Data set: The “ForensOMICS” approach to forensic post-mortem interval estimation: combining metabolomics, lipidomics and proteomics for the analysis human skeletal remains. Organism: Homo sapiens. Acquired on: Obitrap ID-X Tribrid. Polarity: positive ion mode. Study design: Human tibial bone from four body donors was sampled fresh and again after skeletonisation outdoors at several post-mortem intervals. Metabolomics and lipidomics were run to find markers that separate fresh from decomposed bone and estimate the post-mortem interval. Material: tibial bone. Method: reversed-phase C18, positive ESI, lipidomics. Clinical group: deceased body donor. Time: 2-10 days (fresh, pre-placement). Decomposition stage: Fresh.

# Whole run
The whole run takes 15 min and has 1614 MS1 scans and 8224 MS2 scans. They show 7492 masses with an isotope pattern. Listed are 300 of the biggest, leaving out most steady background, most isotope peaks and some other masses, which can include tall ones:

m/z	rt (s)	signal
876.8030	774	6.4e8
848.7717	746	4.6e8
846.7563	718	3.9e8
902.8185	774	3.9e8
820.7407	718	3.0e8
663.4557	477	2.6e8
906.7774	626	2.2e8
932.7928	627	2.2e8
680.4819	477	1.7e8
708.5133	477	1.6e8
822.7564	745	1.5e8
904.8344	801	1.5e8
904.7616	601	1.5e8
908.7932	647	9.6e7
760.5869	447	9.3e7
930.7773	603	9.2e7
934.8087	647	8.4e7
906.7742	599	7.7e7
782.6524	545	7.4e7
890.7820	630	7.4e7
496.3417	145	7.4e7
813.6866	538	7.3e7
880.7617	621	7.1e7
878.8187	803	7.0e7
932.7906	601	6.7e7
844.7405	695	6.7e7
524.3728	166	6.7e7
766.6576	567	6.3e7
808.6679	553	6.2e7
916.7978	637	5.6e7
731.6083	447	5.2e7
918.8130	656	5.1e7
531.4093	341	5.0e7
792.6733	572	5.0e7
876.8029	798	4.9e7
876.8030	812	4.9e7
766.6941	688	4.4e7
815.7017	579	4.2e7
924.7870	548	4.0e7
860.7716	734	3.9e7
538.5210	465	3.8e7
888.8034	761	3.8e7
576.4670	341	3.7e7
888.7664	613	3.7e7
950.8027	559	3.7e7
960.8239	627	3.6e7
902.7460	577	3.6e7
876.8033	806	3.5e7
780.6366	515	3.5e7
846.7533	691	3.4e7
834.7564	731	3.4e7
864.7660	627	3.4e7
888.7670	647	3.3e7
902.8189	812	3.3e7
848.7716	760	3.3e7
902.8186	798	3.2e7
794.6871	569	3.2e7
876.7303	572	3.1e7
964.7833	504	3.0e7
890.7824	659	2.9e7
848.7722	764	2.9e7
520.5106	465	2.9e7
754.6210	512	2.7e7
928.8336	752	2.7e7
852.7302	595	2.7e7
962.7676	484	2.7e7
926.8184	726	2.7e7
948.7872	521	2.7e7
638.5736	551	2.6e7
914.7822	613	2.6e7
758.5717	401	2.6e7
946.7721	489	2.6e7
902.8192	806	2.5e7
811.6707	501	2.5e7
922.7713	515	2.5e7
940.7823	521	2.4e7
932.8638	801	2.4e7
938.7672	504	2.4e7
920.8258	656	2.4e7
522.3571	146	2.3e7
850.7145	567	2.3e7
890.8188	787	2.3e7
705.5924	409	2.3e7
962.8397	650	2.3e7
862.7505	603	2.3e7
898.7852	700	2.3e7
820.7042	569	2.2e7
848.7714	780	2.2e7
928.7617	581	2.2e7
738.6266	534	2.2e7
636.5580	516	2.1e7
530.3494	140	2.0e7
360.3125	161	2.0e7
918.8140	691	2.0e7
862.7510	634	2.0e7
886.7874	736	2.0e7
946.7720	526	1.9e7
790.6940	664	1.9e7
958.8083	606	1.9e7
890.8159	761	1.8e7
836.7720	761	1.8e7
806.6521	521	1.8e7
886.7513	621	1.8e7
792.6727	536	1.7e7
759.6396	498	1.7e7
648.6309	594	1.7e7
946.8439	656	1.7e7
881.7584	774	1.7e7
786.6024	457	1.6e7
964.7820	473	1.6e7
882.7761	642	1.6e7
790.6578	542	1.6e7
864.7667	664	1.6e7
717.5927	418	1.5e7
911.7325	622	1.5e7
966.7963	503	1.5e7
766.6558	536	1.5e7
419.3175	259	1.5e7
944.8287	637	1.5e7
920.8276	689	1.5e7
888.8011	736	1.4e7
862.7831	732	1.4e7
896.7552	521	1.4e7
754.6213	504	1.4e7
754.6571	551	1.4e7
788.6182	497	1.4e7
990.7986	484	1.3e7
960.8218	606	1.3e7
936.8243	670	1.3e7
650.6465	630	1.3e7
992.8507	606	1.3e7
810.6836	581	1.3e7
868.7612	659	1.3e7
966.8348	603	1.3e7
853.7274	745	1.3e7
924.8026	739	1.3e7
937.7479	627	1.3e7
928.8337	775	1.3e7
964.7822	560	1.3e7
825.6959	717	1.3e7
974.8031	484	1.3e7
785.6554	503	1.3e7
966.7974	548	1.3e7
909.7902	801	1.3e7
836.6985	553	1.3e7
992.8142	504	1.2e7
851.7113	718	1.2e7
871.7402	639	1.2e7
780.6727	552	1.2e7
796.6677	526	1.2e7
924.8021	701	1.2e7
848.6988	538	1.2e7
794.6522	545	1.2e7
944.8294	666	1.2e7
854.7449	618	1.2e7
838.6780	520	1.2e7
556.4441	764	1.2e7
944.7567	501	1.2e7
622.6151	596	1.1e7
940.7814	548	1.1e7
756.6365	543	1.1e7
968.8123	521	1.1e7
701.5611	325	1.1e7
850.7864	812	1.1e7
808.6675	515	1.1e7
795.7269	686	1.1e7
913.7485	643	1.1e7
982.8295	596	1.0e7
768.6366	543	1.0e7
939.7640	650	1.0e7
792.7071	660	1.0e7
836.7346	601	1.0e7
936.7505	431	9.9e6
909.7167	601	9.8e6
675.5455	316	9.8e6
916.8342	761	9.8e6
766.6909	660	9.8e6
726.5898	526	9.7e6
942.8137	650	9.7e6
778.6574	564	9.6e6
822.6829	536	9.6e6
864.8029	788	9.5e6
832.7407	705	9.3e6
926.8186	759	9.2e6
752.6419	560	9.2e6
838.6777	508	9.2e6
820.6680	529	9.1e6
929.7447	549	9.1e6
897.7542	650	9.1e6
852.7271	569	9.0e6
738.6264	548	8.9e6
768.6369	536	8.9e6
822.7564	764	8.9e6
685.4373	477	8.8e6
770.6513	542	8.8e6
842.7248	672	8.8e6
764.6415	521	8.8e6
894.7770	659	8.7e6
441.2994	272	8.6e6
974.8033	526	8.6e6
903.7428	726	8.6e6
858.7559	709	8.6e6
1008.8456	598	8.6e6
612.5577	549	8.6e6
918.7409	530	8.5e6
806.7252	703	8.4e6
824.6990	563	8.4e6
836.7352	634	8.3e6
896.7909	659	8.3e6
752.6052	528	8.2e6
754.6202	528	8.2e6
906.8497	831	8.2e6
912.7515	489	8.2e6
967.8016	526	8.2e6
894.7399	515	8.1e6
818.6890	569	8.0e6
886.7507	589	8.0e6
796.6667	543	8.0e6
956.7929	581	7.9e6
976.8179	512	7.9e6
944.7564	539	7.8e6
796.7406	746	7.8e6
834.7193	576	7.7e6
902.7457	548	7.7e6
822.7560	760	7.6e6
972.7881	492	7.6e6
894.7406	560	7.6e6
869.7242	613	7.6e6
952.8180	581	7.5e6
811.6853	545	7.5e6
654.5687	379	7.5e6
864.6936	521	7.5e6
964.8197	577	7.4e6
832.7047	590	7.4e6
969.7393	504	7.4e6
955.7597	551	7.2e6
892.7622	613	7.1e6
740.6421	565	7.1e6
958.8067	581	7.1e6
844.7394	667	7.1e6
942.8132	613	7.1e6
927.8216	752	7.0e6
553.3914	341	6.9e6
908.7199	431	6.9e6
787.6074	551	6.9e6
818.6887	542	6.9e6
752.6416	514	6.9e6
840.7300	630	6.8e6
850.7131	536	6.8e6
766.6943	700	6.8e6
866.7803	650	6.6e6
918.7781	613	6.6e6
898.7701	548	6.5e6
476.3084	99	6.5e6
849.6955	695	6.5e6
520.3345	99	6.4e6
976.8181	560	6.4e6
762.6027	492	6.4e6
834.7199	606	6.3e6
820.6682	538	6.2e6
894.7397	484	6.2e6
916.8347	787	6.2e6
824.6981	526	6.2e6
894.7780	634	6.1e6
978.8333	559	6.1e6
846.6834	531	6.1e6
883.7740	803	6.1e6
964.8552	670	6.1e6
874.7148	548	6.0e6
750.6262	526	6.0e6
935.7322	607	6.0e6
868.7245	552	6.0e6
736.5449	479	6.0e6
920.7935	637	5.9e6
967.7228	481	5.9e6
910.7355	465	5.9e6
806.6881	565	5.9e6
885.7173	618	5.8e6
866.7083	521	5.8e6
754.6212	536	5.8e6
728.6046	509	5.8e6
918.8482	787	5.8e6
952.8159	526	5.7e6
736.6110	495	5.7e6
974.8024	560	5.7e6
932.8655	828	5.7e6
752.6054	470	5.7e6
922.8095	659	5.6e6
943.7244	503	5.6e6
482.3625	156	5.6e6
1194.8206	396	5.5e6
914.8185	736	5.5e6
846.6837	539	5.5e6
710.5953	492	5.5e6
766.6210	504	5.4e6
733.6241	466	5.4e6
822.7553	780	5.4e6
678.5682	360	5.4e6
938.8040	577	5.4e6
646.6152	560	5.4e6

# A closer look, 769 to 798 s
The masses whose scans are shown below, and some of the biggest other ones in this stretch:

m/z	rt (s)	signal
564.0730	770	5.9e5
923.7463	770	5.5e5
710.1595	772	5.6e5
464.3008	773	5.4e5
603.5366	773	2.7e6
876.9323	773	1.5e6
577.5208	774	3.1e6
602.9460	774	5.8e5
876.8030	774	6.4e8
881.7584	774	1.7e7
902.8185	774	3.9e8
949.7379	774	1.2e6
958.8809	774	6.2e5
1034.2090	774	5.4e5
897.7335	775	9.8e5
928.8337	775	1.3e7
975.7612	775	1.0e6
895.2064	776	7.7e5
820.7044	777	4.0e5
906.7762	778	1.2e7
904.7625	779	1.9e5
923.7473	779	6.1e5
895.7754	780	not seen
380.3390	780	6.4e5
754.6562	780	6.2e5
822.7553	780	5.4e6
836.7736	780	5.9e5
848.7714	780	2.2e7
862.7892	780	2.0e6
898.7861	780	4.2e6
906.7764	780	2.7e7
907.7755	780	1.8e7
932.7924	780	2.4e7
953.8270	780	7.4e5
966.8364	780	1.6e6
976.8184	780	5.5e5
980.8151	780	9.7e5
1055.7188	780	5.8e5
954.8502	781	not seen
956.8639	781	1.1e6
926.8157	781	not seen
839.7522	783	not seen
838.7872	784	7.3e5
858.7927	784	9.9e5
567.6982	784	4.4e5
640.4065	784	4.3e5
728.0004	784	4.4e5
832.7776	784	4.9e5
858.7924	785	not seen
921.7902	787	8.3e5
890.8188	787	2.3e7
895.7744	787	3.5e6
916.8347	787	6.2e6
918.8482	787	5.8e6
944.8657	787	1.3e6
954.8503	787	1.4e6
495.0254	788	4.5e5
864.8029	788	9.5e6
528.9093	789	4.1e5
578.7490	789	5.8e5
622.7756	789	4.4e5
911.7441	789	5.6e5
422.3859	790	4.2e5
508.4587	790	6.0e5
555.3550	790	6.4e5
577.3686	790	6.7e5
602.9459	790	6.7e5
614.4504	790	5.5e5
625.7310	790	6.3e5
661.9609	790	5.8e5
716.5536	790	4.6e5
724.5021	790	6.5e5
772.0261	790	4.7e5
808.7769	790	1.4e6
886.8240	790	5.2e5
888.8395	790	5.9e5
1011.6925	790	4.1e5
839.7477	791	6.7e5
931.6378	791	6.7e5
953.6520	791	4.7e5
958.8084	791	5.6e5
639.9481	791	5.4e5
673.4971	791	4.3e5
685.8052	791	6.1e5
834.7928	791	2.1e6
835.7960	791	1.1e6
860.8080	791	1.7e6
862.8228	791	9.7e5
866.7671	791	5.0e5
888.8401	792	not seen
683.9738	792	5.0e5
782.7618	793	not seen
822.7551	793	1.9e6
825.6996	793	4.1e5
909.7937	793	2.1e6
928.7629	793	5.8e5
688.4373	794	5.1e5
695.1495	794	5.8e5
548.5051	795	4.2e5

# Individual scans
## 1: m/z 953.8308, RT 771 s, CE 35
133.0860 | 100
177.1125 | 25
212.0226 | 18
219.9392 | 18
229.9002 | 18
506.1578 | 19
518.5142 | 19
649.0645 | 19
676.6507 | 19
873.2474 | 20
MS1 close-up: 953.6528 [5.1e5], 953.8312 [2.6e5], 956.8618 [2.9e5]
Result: No formula scored well. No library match. The spectrum may be mixed.

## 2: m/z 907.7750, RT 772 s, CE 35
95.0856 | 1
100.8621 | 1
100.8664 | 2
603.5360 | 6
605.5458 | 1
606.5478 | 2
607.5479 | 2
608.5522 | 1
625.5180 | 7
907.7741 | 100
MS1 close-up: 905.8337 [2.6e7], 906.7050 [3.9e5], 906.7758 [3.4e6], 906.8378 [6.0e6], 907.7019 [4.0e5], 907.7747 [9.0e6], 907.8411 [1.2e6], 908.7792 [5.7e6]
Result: Likely formula C57H104O6 ([M+Na]+, ion C57H104NaO6+). Confidence 0.96.
Fragment ions:
  907.7741 C57H104NaO6+ (precursor)
  607.5479 C42H71O2+
  603.5360 C39H71O4+
  95.0856 C7H11+

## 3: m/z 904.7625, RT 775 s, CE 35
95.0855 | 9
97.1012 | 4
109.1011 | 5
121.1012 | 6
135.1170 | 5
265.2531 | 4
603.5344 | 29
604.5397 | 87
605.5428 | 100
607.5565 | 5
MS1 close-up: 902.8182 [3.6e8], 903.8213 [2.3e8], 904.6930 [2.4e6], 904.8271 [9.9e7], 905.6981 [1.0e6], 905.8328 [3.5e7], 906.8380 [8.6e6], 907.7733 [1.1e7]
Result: Best ion formula, uncertain: C55H102NO8+. A better scan would help confirm this.

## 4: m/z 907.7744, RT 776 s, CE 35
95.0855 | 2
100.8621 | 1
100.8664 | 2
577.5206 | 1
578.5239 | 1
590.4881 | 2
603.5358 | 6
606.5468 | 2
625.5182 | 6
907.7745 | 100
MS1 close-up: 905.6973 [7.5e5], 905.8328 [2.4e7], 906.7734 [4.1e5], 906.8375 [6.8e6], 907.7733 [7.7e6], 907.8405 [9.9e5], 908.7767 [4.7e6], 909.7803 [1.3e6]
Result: Likely formula C57H104O6 ([M+Na]+, ion C57H104NaO6+). Confidence 0.76.
Fragment ions:
  907.7745 C57H104NaO6+ (precursor)
  603.5358 C39H71O4+
  577.5206 C37H69O4+
  95.0855 C7H11+

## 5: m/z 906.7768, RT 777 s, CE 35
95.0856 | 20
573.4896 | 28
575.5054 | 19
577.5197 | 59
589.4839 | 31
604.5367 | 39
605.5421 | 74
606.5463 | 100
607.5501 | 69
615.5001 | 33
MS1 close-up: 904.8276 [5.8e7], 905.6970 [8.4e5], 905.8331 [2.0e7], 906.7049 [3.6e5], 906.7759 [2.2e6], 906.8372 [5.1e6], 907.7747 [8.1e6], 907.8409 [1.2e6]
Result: By mass alone: 95.0856 C7H11+. No formula scored well. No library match. The spectrum may be mixed.

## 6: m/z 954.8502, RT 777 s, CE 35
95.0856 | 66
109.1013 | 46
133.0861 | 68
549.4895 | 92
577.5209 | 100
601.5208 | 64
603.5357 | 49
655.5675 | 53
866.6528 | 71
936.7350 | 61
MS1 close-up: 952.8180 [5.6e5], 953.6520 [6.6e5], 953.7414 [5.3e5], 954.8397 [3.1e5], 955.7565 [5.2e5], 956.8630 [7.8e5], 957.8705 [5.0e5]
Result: triacylglycerol; TG 58:5; C61H108O6; [M+NH4]+.
Fragment ions:
  655.5675 C43H75O4+
  603.5357 C39H71O4+
  601.5208 C39H69O4+
  577.5209 C37H69O4+
  549.4895 C35H65O4+
  109.1013 C8H13+
  95.0856 C7H11+

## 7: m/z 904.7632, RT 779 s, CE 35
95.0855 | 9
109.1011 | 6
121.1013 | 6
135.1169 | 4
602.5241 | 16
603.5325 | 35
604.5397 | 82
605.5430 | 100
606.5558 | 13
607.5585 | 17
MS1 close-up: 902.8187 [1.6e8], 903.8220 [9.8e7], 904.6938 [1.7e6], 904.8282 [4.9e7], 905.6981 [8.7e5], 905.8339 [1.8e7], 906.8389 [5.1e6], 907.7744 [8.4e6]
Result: Best ion formula, uncertain: C55H102NO8+. A better scan would help confirm this.

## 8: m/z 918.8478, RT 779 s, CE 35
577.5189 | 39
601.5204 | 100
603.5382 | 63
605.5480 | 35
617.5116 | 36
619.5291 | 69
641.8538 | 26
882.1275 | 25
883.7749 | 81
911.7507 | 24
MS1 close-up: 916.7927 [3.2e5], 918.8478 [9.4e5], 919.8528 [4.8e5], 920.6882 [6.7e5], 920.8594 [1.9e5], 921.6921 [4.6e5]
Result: Best ion formula, uncertain: C58H112NO6+.

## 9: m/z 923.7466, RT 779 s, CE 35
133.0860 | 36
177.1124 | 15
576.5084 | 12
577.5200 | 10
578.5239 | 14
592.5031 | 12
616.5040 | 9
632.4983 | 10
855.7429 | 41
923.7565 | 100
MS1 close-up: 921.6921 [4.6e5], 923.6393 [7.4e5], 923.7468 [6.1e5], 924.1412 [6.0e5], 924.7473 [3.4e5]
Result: No formula scored well. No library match. The spectrum may be mixed.

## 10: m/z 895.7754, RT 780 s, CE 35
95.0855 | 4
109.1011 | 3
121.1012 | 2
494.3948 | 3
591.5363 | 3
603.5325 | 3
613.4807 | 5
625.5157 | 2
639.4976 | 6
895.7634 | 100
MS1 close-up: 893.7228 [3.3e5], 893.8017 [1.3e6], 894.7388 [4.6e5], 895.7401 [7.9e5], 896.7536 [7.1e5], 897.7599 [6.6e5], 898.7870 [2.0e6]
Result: Likely formula C56H104O6 ([M+Na]+, ion C56H104NaO6+). A better scan would help confirm this. Confidence 0.91.
Fragment ions:
  895.7634 C56H104NaO6+ (precursor)
  639.4976 C39H68NaO5+
  625.5157 C39H70NaO4+
  613.4807 C37H66NaO5+
  603.5325 C37H72NaO4+
  591.5363 C38H71O4+
  121.1012 C9H13+
  109.1011 C8H13+
  95.0855 C7H11+

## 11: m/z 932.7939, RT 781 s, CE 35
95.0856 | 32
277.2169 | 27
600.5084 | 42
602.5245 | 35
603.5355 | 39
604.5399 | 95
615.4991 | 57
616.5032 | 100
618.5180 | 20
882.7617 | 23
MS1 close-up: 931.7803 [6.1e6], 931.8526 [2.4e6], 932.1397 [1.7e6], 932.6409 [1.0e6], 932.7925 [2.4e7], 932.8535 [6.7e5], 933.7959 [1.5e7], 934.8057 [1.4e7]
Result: The ion is C57H106NO8+. Confidence 0.94.
Fragment ions:
  615.4991 C39H67O5+
  603.5355 C39H71O4+
  277.2169 C18H29O2+
  95.0856 C7H11+

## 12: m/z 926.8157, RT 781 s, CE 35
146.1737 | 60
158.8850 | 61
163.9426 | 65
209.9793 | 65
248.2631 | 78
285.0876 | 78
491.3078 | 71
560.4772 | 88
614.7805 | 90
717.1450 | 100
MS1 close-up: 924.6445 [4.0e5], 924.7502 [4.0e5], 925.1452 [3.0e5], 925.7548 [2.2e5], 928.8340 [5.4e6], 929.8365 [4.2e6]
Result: Best ion formula, uncertain: C59H108NO6+. A better scan would help confirm this.

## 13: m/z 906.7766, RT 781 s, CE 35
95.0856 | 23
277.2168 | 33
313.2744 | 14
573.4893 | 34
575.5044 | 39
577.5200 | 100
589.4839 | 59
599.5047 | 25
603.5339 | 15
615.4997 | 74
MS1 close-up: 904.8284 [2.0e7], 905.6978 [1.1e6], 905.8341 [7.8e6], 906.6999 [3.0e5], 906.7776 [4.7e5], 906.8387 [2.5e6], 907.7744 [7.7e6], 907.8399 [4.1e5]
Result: By mass alone: 95.0856 C7H11+. No formula scored well. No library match. The spectrum may be mixed.

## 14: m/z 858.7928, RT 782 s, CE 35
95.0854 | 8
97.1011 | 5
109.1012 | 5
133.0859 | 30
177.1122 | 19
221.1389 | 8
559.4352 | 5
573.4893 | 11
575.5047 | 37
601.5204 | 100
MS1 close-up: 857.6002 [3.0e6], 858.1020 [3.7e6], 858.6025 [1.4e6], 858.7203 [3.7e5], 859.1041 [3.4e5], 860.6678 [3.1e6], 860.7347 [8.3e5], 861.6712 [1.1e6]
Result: Best ion formula, uncertain: C55H104NO5+.
Fragment ions:
  601.5204 C39H69O4+
  575.5047 C37H67O4+
  573.4893 C37H65O4+
  109.1012 C8H13+
  97.1011 C7H13+
  95.0854 C7H11+

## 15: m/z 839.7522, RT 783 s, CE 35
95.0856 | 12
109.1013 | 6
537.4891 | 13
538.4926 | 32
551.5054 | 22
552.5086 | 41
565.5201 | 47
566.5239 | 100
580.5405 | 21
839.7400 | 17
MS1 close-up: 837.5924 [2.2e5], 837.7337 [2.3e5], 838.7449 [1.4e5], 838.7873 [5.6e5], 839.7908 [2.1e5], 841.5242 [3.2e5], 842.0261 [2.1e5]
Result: By mass alone: 109.1013 C8H13+, 95.0856 C7H11+. No formula scored well. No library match.

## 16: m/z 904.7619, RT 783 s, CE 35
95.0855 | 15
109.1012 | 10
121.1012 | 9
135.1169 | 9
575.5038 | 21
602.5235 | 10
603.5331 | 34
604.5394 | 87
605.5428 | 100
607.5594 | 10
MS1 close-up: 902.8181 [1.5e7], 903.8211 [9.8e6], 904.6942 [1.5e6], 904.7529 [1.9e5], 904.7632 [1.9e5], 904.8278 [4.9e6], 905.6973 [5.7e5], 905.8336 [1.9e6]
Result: Best ion formula, uncertain: C55H102NO8+. The spectrum may be mixed.

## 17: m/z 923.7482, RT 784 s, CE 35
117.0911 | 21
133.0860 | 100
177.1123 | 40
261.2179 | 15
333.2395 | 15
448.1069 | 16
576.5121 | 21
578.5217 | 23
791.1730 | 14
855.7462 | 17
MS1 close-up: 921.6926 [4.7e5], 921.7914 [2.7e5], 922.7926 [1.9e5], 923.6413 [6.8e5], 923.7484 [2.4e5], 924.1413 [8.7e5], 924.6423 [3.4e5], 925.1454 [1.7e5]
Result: Best ion formula, uncertain: C57H104KO6+. Confidence 0.58. The spectrum may be mixed.
Fragment ions:
  855.7462 C55H99O6+ loss of C2H5K
  578.5217 C39H71K+•
  576.5121 C37H68O4+•
  117.0911 C6H13O2+

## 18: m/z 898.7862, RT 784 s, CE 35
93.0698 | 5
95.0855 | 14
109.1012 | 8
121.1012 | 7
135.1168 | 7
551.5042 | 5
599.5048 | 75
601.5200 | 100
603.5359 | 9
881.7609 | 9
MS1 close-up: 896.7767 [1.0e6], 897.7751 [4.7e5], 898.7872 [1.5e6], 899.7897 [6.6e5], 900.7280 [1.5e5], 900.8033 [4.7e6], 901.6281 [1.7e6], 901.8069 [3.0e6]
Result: Likely formula C57H100O6 ([M+NH4]+, ion C57H104NO6+). Confidence 0.98.
Fragment ions:
  881.7609 C57H101O6+ loss of NH3
  603.5359 C39H71O4+
  601.5200 C39H69O4+
  599.5048 C39H67O4+
  551.5042 C35H67O4+
  135.1168 C10H15+
  121.1012 C9H13+
  109.1012 C8H13+
  95.0855 C7H11+
  93.0698 C7H9+

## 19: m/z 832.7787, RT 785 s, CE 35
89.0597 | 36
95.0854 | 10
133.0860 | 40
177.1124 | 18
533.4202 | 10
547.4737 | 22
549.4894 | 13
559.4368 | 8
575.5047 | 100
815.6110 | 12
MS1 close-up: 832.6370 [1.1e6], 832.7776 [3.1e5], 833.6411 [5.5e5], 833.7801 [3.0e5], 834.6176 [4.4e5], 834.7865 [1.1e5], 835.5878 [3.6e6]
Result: Likely formula C53H98O5 ([M+NH4]+, ion C53H102NO5+). Confidence 0.93.
Fragment ions:
  575.5047 C37H67O4+
  549.4894 C35H65O4+
  547.4737 C35H63O4+
  95.0854 C7H11+

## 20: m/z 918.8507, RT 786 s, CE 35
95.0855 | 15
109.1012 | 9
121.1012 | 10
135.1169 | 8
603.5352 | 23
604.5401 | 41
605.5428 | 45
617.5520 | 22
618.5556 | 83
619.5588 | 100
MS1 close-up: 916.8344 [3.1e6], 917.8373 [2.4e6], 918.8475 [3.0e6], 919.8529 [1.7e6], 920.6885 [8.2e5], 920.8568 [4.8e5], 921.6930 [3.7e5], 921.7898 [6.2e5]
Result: The ion is C58H112NO6+.

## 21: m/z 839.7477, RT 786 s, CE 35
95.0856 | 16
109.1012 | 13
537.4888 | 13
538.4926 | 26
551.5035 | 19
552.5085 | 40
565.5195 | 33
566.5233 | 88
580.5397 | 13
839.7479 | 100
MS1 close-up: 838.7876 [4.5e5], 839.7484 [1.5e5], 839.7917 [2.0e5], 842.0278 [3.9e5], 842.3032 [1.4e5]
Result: Best ion formula, uncertain: C53H100NaO5+. Another ion of the same compound would help confirm this. The spectrum may be mixed.

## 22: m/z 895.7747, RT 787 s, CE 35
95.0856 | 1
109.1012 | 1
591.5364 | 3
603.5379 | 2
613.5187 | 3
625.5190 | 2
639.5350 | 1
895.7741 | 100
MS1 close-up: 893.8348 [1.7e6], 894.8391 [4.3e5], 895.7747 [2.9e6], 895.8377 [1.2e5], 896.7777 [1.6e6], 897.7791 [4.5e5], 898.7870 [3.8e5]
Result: Likely formula C56H104O6 ([M+Na]+, ion C56H104NaO6+). Confidence 0.99.
Fragment ions:
  895.7741 C56H104NaO6+ (precursor)
  639.5350 C40H72NaO4+
  625.5190 C39H70NaO4+
  591.5364 C38H71O4+
  109.1012 C8H13+
  95.0856 C7H11+

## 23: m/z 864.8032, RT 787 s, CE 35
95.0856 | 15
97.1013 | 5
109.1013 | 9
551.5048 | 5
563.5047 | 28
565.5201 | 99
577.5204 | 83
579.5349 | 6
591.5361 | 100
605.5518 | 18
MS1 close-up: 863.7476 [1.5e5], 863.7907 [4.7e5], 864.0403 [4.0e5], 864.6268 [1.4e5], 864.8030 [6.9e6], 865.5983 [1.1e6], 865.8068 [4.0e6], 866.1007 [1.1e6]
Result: Level 3: TG 51:1 | C54H102O6 | [M+NH4]+.
Fragment ions:
  605.5518 C39H73O4+
  591.5361 C38H71O4+
  579.5349 C37H71O4+
  577.5204 C37H69O4+
  565.5201 C36H69O4+
  563.5047 C36H67O4+
  551.5048 C35H67O4+
  109.1013 C8H13+
  97.1013 C7H13+
  95.0856 C7H11+

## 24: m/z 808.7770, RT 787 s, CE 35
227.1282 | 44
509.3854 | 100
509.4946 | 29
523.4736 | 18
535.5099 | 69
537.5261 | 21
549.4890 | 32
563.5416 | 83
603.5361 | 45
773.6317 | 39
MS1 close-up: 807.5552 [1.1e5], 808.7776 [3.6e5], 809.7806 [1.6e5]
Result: Best ion formula, uncertain: C51H102NO5+. Confidence 0.85.
Fragment ions:
  563.5416 C37H71O3+
  537.5261 C35H69O3+
  535.5099 C35H67O3+
  523.4736 C33H63O4+
  509.4946 C33H65O3+
  227.1282 C12H19O4+

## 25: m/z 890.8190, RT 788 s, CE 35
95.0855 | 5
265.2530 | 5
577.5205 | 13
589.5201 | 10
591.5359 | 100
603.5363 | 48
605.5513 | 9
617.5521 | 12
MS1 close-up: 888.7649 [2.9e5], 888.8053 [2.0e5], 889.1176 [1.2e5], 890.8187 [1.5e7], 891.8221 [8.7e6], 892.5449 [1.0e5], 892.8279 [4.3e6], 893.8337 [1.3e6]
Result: Appears at about the same time as scan 22, and together they fit one molecule, C56H104O6, as [M+Na]+ there and [M+NH4]+ here. [M+NH4]+ of TG 53:2, C56H104O6 (rule-based lipid annotation). Only the total of carbons and double bonds is known.
Fragment ions:
  617.5521 C40H73O4+
  605.5513 C39H73O4+
  603.5363 C39H71O4+
  591.5359 C38H71O4+
  589.5201 C38H69O4+
  577.5205 C37H69O4+
  265.2530 C18H33O+
  95.0855 C7H11+

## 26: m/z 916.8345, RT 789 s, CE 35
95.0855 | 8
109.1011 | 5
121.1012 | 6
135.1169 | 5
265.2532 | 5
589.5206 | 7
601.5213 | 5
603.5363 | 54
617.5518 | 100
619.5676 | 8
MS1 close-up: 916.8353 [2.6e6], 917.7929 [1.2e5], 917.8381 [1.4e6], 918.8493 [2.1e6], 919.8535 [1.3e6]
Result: Level 3: TG 55:3 | C58H106O6 | [M+NH4]+.
Fragment ions:
  619.5676 C40H75O4+
  617.5518 C40H73O4+
  603.5363 C39H71O4+
  601.5213 C39H69O4+
  589.5206 C38H69O4+
  265.2532 C18H33O+
  135.1169 C10H15+
  121.1012 C9H13+
  109.1011 C8H13+
  95.0855 C7H11+

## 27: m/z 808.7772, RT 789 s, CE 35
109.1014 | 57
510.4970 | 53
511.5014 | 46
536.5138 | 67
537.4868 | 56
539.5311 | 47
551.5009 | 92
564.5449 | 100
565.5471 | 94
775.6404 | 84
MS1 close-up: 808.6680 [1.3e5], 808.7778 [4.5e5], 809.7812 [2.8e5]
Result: Best ion formula, uncertain: C51H102NO5+.

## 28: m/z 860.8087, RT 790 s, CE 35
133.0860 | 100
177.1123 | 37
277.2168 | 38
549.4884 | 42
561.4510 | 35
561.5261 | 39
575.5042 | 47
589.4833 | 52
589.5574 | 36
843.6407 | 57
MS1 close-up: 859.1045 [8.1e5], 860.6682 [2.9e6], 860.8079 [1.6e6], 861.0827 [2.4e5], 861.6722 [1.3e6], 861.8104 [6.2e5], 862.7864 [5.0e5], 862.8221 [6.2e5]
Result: Best ion formula, uncertain: C55H106NO5+. The spectrum may be mixed.
Fragment ions:
  589.5574 C39H73O3+
  575.5042 C37H67O4+
  561.5261 C37H69O3+
  549.4884 C35H65O4+
  277.2168 C18H29O2+

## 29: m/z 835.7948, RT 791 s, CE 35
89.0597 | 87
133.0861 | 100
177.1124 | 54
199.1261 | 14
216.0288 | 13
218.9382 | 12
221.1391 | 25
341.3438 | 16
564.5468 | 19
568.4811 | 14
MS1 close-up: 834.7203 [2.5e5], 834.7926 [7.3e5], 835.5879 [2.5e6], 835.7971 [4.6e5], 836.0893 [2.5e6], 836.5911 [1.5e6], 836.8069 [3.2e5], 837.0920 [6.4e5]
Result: Best ion formula, uncertain: C53H104NO5+. The spectrum may be mixed.

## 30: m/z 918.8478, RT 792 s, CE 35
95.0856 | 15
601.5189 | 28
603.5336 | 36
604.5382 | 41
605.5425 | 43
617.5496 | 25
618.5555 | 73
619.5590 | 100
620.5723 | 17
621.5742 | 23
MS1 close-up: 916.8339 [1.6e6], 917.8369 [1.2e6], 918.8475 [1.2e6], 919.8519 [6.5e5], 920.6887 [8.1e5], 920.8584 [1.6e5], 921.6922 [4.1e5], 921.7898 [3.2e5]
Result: The ion is C58H112NO6+.

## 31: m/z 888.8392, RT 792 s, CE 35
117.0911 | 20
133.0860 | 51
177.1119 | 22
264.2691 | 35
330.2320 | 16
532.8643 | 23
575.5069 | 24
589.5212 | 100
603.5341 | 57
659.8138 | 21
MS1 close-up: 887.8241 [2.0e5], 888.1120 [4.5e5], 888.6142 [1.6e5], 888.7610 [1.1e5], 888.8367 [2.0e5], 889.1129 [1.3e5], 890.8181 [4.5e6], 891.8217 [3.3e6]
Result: Best ion formula, uncertain: C57H110NO5+. A better scan would help confirm this. Confidence 0.79. The spectrum may be mixed.
Fragment ions:
  603.5341 C39H71O4+
  589.5212 C38H69O4+
  264.2691 C18H34N+
  117.0911 C6H13O2+

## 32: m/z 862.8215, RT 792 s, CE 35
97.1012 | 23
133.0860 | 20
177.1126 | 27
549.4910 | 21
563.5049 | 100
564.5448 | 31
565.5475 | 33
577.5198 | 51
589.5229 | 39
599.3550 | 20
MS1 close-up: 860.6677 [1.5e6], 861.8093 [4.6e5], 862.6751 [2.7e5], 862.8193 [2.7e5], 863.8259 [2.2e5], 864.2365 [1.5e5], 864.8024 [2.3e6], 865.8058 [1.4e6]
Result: Best ion formula, uncertain: C55H108NO5+. A better scan would help confirm this.

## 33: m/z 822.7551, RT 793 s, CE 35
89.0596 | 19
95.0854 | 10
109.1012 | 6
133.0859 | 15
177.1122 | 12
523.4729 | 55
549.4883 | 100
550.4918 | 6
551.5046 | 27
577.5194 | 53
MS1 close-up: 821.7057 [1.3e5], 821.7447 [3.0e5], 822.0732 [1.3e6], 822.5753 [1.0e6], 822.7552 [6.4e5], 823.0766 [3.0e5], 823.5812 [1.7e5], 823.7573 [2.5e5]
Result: Likely formula C51H96O6 ([M+NH4]+, ion C51H100NO6+). Confidence 0.98. Class: Glycerolipids.
Fragment ions:
  577.5194 C37H69O4+
  551.5046 C35H67O4+
  549.4883 C35H65O4+
  523.4729 C33H63O4+
  109.1012 C8H13+
  95.0854 C7H11+

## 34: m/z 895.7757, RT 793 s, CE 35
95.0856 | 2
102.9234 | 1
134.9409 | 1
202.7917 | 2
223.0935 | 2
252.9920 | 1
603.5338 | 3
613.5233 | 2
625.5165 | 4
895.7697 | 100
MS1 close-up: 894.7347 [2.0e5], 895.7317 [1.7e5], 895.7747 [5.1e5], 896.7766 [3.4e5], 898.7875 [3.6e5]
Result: Appears at about the same time as scan 25, and the two masses fit one molecule, C56H104O6, as [M+NH4]+ there and [M+Na]+ here. Without that clue: By mass alone: 95.0856 C7H11+. No formula scored well. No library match.

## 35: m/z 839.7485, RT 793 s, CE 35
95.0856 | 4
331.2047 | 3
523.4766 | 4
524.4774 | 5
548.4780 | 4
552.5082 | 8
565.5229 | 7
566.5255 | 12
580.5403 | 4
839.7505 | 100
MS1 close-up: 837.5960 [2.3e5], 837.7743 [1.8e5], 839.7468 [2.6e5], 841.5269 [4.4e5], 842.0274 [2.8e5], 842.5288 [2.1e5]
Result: Best ion formula, uncertain: C53H100NaO5+. Another ion of the same compound would help confirm this.

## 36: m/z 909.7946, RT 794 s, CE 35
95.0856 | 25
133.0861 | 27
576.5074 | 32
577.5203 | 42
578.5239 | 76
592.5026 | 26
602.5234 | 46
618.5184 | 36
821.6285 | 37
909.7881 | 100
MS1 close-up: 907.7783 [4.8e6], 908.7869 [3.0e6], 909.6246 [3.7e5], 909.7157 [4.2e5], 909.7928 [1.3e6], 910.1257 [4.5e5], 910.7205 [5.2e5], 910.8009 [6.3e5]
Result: Best ion formula, uncertain: C57H106NaO6+.
Fragment ions:
  909.7881 C57H106NaO6+ (precursor)
  577.5203 C37H69O4+
  95.0856 C7H11+

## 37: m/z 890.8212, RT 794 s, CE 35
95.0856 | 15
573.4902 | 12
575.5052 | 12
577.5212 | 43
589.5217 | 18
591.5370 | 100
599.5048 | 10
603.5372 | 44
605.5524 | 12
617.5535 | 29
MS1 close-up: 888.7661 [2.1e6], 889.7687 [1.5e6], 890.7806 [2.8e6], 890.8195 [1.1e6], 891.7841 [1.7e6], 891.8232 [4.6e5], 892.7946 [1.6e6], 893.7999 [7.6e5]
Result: Comes out with scan 22, and the two masses fit one molecule, C56H104O6, as [M+Na]+ there and [M+NH4]+ here. That would make the ion C56H108NO6+.
Fragment ions:
  617.5535 C40H73O4+
  605.5524 C39H73O4+
  603.5372 C39H71O4+
  591.5370 C38H71O4+
  589.5217 C38H69O4+
  577.5212 C37H69O4+
  575.5052 C37H67O4+
  95.0856 C7H11+

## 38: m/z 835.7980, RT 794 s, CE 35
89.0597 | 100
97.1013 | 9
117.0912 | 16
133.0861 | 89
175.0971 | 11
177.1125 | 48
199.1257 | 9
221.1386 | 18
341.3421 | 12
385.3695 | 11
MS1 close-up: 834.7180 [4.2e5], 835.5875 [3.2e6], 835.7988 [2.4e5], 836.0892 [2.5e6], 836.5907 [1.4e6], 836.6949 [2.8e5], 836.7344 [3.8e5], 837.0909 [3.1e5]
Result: Best ion formula, uncertain: C53H104NO5+. The spectrum may be mixed.

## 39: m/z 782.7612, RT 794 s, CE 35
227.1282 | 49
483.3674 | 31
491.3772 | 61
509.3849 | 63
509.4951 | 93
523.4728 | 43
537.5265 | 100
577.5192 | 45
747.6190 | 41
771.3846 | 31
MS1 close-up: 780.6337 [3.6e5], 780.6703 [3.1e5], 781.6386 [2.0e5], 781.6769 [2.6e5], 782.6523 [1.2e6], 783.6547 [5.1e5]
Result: Likely formula C49H96O5 ([M+NH4]+, ion C49H100NO5+). Some main peaks are unassigned, so the spectrum may be mixed.

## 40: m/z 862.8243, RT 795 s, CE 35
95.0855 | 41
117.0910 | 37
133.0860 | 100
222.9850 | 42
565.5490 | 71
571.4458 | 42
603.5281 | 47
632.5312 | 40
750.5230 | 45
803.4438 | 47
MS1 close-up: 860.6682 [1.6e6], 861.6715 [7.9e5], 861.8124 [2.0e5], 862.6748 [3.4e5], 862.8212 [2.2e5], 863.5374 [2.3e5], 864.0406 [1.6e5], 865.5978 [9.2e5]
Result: Best ion formula, uncertain: C55H108NO5+. A better scan would help confirm this. Some main peaks are unassigned, so the spectrum may be mixed. The spectrum may be mixed.

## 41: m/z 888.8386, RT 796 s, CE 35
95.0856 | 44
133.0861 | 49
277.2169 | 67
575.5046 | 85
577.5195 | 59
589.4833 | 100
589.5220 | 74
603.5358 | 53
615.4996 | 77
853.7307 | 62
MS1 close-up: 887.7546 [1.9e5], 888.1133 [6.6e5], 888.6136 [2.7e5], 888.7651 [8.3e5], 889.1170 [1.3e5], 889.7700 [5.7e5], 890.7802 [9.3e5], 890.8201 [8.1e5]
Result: Best ion formula, uncertain: C57H110NO5+. A better scan would help confirm this. Confidence 0.79.
Possible structures for C57H109NO5 [M+H]+ (probability):
  0.07 CCCCCCCCCCCCCC=CC(O)C(CO)NC(=O)CCCCCCCC=CCCCCCCCCCCCOC(=O)CCCCCCCCCCCCCCCCC
  0.03 CCCCCCCCCCCCCC=CC(O)C(CO)NC(=O)CCCCCCCC=CCCCCCCCCCOC(=O)CCCCCCCCCCCCCCCCCCC
  0.03 CCCCCCCCCCCCCC=CC(O)C(CO)NC(=O)CCCCCCCCCC=CCCCCCCOC(=O)CCCCCCCCCCCCCCCCCCCC
  0.03 CCCCCCCCCCCCCC=CC(O)C(CO)NC(=O)CCCCCCCCCC=CCCCCCCCCOC(=O)CCCCCCCCCCCCCCCCCC
  0.03 CCCCCCCCCCCCCC=CC(O)C(CO)NC(=O)CCCCCCCCCC=CCCCCCCCCCCCOC(=O)CCCCCCCCCCCCCCC
  0.81 none of these
Fragment ions:
  603.5358 C39H71O4+
  589.5220 C38H69O4+
  577.5195 C37H69O4+
  575.5046 C37H67O4+
  277.2169 C18H29O2+
  95.0856 C7H11+

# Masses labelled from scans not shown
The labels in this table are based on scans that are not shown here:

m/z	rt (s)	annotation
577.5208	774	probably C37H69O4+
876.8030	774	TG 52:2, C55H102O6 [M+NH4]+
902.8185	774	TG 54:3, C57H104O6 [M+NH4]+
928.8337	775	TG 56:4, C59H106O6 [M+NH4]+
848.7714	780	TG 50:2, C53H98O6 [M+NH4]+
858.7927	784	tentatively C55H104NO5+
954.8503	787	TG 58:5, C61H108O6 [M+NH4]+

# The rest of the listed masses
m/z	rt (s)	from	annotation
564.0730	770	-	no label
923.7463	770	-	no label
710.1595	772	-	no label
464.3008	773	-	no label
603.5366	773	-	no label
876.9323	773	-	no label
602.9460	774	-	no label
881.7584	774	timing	probably [M+Na]+ of the molecule that gives 876.8030 (TG 52:2)
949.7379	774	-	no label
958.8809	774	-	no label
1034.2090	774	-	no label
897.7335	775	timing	probably [M+K]+ of the molecule that gives 876.8030 (TG 52:2)
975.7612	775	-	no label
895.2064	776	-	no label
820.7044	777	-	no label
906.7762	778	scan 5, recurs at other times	no label (perhaps background, or a peak's tail)
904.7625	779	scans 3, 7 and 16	tentatively C55H102NO8+
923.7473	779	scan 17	tentatively C57H104KO6+ (the spectrum may be mixed)
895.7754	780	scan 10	probably C56H104O6 [M+Na]+ (not in the survey scan, so doubtful)
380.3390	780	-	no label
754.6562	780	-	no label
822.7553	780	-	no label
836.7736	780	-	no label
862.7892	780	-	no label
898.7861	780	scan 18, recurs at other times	probably C57H100O6 [M+NH4]+ (perhaps background, or a peak's tail)
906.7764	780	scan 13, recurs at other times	no label (perhaps background, or a peak's tail)
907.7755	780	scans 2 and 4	probably C57H104O6 [M+Na]+
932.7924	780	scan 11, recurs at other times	C57H106NO8+ (perhaps background, or a peak's tail)
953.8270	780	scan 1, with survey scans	probably an isotope peak of 952.8161
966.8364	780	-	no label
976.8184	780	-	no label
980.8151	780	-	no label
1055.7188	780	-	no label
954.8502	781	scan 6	TG 58:5, C61H108O6 [M+NH4]+ (not in the survey scan, so doubtful)
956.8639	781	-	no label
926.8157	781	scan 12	tentatively C59H108NO6+ (not in the survey scan, so doubtful)
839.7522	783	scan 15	no label
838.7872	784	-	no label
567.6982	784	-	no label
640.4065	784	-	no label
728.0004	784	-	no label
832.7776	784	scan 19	probably C53H98O5 [M+NH4]+
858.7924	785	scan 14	tentatively C55H104NO5+ (not in the survey scan, so doubtful)
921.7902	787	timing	probably [M+Na]+ of the molecule that gives 916.8347 (TG 55:3)
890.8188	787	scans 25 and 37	TG 53:2, C56H104O6 [M+NH4]+
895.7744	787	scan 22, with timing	probably [M+Na]+ of the molecule that gives 890.8188 (TG 53:2)
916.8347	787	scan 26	TG 55:3, C58H106O6 [M+NH4]+
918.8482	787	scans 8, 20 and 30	tentatively C58H112NO6+
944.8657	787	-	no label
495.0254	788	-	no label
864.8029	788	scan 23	TG 51:1, C54H102O6 [M+NH4]+
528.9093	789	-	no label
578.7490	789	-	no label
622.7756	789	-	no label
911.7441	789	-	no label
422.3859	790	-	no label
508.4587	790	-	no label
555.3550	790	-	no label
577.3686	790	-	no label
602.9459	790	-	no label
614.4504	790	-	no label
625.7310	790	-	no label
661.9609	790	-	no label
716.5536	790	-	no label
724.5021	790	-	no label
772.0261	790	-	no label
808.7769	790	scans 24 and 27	tentatively C51H102NO5+
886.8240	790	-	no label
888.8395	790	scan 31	tentatively C57H110NO5+ (the spectrum may be mixed)
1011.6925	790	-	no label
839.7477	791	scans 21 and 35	tentatively C53H100NaO5+ (the spectrum may be mixed)
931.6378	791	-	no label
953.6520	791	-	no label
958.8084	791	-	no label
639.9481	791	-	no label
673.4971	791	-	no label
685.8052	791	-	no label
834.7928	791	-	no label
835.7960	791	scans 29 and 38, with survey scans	probably an isotope peak of 834.7928
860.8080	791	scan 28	tentatively C55H106NO5+ (the spectrum may be mixed)
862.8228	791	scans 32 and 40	tentatively C55H108NO5+
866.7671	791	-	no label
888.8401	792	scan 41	tentatively C57H110NO5+ (not in the survey scan, so doubtful)
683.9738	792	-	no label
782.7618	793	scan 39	probably C49H96O5 [M+NH4]+ (the spectrum may be mixed) (not in the survey scan, so doubtful)
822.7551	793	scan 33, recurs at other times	probably C51H96O6 [M+NH4]+ (perhaps background, or a peak's tail)
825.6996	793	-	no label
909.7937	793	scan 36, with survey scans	probably an isotope peak of 908.7876, and not the ion that its scan alone suggests
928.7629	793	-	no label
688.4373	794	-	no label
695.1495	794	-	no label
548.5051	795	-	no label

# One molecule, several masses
- At 774 s, 3 masses probably come from one molecule, TG 52:2 (C55H102O6): 876.8030 [M+NH4]+, 881.7584 [M+Na]+ and 897.7335 [M+K]+.
- At 787 s, 2 masses probably come from one molecule, TG 53:2 (C56H104O6): 890.8188 [M+NH4]+ and 895.7744 [M+Na]+.
- At 787 s, 2 masses probably come from one molecule, TG 55:3 (C58H106O6): 916.8347 [M+NH4]+ and 921.7902 [M+Na]+.